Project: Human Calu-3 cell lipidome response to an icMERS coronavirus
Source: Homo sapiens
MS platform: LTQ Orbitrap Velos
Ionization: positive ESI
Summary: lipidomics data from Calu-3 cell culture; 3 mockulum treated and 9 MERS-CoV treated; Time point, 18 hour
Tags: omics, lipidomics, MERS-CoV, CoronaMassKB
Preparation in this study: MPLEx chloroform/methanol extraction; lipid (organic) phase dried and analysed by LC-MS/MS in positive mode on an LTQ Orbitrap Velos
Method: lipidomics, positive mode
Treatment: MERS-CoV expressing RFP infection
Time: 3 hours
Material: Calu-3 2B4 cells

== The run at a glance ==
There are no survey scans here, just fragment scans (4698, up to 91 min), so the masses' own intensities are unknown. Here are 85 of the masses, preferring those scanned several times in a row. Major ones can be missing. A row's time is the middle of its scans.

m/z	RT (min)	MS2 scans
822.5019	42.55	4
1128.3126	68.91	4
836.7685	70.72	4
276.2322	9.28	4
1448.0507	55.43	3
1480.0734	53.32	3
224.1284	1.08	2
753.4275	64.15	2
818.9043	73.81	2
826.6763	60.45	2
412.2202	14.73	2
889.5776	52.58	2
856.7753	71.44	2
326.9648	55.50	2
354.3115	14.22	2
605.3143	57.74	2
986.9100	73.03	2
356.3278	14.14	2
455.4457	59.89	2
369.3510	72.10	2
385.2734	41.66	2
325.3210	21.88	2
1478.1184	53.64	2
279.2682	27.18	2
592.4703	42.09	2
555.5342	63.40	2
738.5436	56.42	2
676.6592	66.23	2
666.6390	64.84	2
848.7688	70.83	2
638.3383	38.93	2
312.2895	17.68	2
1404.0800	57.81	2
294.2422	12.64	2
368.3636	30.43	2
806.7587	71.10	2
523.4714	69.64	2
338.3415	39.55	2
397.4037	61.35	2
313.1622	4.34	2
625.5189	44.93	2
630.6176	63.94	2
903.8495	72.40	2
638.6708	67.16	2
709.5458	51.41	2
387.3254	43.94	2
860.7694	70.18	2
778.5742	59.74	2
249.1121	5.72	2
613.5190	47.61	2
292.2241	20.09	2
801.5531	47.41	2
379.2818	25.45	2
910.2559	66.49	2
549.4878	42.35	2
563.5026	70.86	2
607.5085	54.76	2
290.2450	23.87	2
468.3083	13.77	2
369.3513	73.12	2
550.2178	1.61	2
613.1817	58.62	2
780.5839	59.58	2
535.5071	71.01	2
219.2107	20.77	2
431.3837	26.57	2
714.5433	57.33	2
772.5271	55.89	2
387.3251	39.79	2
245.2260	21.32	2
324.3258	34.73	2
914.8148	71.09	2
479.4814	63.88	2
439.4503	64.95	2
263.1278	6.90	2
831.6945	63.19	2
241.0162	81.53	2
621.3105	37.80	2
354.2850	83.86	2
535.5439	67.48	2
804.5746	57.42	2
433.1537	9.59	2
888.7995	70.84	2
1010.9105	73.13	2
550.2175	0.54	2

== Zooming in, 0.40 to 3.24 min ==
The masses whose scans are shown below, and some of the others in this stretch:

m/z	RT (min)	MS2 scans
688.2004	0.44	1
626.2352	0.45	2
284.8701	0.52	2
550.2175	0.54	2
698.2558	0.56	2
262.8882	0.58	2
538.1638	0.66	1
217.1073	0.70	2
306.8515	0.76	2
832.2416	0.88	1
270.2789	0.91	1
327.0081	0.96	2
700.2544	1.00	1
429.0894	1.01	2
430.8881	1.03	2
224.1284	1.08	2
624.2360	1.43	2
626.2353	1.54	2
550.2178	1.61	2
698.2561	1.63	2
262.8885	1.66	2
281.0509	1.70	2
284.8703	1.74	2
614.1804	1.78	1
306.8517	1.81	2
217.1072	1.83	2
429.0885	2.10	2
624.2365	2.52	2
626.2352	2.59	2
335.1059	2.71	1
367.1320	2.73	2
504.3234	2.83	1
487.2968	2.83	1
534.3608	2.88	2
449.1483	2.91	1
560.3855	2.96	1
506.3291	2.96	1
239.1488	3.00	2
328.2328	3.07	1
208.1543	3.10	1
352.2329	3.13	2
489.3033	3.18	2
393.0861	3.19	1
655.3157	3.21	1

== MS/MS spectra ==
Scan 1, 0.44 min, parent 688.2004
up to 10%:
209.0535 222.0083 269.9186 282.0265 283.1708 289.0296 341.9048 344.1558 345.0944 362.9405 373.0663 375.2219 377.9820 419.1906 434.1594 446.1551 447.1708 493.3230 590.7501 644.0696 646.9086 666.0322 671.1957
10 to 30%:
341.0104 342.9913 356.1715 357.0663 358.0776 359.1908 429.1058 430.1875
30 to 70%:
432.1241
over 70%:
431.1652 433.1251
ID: Tentative formulas, best first: C34H35NNaO13+ 0.14. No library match.

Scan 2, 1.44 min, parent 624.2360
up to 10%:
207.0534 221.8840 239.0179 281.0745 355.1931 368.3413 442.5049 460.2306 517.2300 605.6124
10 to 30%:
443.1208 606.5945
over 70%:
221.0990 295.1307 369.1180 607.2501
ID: Reads as siloxane background ion. A better scan would help confirm this. Confidence 0.93.

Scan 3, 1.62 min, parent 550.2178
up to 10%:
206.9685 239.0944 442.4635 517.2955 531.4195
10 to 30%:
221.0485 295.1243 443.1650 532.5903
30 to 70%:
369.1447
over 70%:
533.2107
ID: Reads as siloxane background ion. A better scan would help confirm this. Confidence 0.93.

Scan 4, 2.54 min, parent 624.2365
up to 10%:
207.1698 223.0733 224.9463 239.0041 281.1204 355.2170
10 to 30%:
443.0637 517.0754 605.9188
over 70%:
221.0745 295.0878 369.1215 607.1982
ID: Reads as siloxane background ion. A better scan would help confirm this. Confidence 0.93.

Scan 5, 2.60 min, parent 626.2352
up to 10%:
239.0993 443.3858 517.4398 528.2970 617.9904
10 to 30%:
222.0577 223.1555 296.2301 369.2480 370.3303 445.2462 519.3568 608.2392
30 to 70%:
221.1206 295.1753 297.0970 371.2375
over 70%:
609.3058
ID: Reads as siloxane background ion. A better scan would help confirm this. Confidence 0.93.

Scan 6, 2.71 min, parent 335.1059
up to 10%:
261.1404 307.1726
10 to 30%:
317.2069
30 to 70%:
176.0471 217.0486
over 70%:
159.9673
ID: Best ion formula, uncertain: C16H19N2O4S+. A better scan would help confirm this.

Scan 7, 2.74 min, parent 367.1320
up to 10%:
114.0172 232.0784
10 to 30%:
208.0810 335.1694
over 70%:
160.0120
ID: Tentatively COC(=O)C(NC(=O)Cc1ccccc1)C1NC(C(=O)O)C(C)(C)S1 (C17H22N2O5S, [M+H]+). A better scan would help confirm this. Confidence 0.67.
Peak formulas, by exact mass: 160.0120: C4H4N2O5+•; 232.0784: C13H14NOS+
Possible structures for C17H22N2O5S [M+H]+ (probability): COC(=O)C(NC(=O)Cc1ccccc1)C1NC(C(=O)O)C(C)(C)S1, p=0.67; other, p=0.33

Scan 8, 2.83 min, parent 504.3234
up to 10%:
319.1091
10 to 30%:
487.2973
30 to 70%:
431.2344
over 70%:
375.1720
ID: Best ion formula, uncertain: C29H47NO4P+. Confidence 0.59.
Peak formulas, by exact mass: 319.1091: C17H20O4P+; 375.1720: C21H28O4P+; 431.2344: C25H36O4P+ (C4H11N lost); 487.2973: C29H44O4P+ (NH3 lost)
Possible structures for C29H43O4P [M+NH4]+ (probability): CC(C)(C)c1cc2c(c(C(C)(C)C)c1)OP(=O)(O)Oc1c(cc(C(C)(C)C)cc1C(C)(C)C)C2, p=0.47; other, p=0.53

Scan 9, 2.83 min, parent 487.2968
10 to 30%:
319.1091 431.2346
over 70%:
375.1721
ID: Tentatively CC(C)(C)c1cc2c(c(C(C)(C)C)c1)OP(=O)(O)Oc1c(cc(C(C)(C)C)cc1C(C)(C)C)C2 (C29H43O4P, [M+H]+). Confidence 0.54. Class: Organic phosphoric acids and derivatives.
Peak formulas, by exact mass: 319.1091: C17H20O4P+; 375.1721: C21H28O4P+; 431.2346: C25H36O4P+ (C4H8 lost)
Possible structures for C29H43O4P [M+H]+ (probability): CC(C)(C)c1cc2c(c(C(C)(C)C)c1)OP(=O)(O)Oc1c(cc(C(C)(C)C)cc1C(C)(C)C)C2, p=0.54; CC(C)(C)c1ccc2c(C(C)(C)C)c1Cc1c(C(C)(C)C)ccc(c1C(C)(C)C)OP(=O)(O)O2, p=0.04; COP1(=O)Oc2c(cc(C(C)(C)C)cc2C(C)(C)C)-c2cc(C(C)(C)C)cc(C(C)(C)C)c2O1, p=0.04; CC(C)(C)c1cc2c(c(C(C)(C)C)c1)Cc1c(cc(C(C)(C)C)cc1C(C)(C)C)OP(=O)(O)O2, p=0.04; other, p=0.34

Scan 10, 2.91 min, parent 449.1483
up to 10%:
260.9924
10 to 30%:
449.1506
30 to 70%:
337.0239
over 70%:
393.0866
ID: Best ion formula, uncertain: C19H31O8P2+. A better scan would help confirm this. Confidence 0.71.
Peak formulas, by exact mass: 260.9924: C5H11O8P2+; 337.0239: C11H15O8P2+; 393.0866: C15H23O8P2+ (C4H8 lost); 449.1506: C19H31O8P2+ precursor
Possible structures for C19H30O8P2 [M+H]+ (probability): CC(C)(C)c1ccc(OP2(=O)OCC3(COP(=O)(O)OC3)CO2)c(C(C)(C)C)c1, p=0.32; other, p=0.68

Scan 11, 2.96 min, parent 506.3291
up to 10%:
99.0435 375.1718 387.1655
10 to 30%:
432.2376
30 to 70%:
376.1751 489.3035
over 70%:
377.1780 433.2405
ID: Precursor loses NH3 to 489.3035. Tentative formulas, best first: C29H48NO4S+ 0.64; C23H49NNaO9+ 0.09. Under C29H48NO4S+: fragment formulas: 489.3035 C29H45O4S+, 433.2405 C25H37O4S+, 377.1780 C21H29O4S+, 99.0435 C5H7O2+. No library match.

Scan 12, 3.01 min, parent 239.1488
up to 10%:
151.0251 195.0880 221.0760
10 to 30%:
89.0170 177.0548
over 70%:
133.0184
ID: Composition C10H23O6+; not identified further. A better scan would help confirm this. Some main peaks are unassigned, so the spectrum may be mixed.

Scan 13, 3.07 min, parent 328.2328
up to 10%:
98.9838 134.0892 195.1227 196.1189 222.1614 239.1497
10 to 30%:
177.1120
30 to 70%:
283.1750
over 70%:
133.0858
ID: Likely formula C14H30O7 ([M+NH4]+, ion C14H34NO7+). Confidence 0.81. Class: Organooxygen compounds.
Peak formulas, by exact mass: 133.0858: C6H13O3+; 177.1120: C8H17O4+; 195.1227: C8H19O5+; 196.1189: C7H18NO5+; 239.1497: C10H23O6+ (C4H11NO lost); 283.1750: C12H27O7+ (C2H7N lost)
Possible structures for C14H30O7 [M+NH4]+ (probability): CCOCCOCCOCCOCCOCCOCCO, p=0.47; other, p=0.53

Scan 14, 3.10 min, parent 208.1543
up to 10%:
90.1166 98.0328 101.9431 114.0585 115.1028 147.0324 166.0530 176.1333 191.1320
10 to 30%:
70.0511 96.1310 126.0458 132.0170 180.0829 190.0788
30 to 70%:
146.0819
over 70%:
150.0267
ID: Best ion formula, uncertain: C9H22NO4+. A better scan would help confirm this. Some main peaks are unassigned, so the spectrum may be mixed.

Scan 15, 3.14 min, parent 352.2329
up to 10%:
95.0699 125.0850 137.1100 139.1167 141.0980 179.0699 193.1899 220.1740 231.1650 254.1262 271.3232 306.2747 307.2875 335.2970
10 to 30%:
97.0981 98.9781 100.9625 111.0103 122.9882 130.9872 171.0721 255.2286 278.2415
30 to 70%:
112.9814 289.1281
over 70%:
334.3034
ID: Composition C16H34NO7+; not identified further. A better scan would help confirm this. Some main peaks are unassigned, so the spectrum may be mixed.

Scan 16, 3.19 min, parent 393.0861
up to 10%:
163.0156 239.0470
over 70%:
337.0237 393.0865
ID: Precursor loses C4H8 to 337.0237. Tentative formulas, best first: C15H23O8P2+ 0.49; C20H19NaO5P+ 0.14. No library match.

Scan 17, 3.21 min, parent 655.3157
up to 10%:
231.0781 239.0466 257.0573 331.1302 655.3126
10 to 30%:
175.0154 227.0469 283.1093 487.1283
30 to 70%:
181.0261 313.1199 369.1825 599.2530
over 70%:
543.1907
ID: Precursor loses C4H8 to 599.2530. Tentative formulas, best first: C40H44N2NaO5+ 0.23. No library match.

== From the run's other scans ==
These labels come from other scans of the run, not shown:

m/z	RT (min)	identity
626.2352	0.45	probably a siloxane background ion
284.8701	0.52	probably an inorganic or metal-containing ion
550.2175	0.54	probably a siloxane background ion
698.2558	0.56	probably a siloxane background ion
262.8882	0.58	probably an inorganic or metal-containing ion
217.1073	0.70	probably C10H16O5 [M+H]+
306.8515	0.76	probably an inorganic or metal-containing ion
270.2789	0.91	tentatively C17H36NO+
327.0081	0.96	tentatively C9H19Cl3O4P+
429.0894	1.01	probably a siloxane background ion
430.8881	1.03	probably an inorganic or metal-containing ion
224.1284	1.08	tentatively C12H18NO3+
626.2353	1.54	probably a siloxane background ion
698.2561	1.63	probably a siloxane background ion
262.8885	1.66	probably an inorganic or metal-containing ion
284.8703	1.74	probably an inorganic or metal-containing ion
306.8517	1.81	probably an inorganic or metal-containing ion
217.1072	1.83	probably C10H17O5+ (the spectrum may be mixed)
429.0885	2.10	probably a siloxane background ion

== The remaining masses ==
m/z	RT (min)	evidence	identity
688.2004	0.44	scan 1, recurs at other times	unassigned (perhaps background, or a peak's tail)
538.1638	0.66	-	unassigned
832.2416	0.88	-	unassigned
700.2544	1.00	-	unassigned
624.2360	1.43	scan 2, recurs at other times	probably a siloxane background ion (perhaps background, or a peak's tail)
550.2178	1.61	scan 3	probably a siloxane background ion
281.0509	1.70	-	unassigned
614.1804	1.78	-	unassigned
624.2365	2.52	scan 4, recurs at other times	probably a siloxane background ion (perhaps background, or a peak's tail)
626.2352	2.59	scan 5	probably a siloxane background ion
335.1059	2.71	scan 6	tentatively C16H19N2O4S+
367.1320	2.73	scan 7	tentatively COC(=O)C(NC(=O)Cc1ccccc1)C1NC(C(=O)O)C(C)(C)S1, C17H22N2O5S [M+H]+
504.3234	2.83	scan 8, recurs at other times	tentatively C29H47NO4P+ (perhaps background, or a peak's tail)
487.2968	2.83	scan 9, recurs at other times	tentatively CC(C)(C)c1cc2c(c(C(C)(C)C)c1)OP(=O)(O)Oc1c(cc(C(C)(C)C)cc1C(C)(C)C)C2, C29H43O4P [M+H]+, usually a lab contaminant (perhaps background, or a peak's tail)
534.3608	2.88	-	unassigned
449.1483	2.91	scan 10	tentatively C19H31O8P2+
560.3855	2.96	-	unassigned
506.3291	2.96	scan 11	unassigned
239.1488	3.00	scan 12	probably C10H23O6+ (the spectrum may be mixed)
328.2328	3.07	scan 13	probably C14H30O7 [M+NH4]+
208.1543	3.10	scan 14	tentatively C9H22NO4+ (the spectrum may be mixed)
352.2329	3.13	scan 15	probably C16H34NO7+ (the spectrum may be mixed)
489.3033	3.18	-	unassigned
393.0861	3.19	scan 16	unassigned
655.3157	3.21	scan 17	unassigned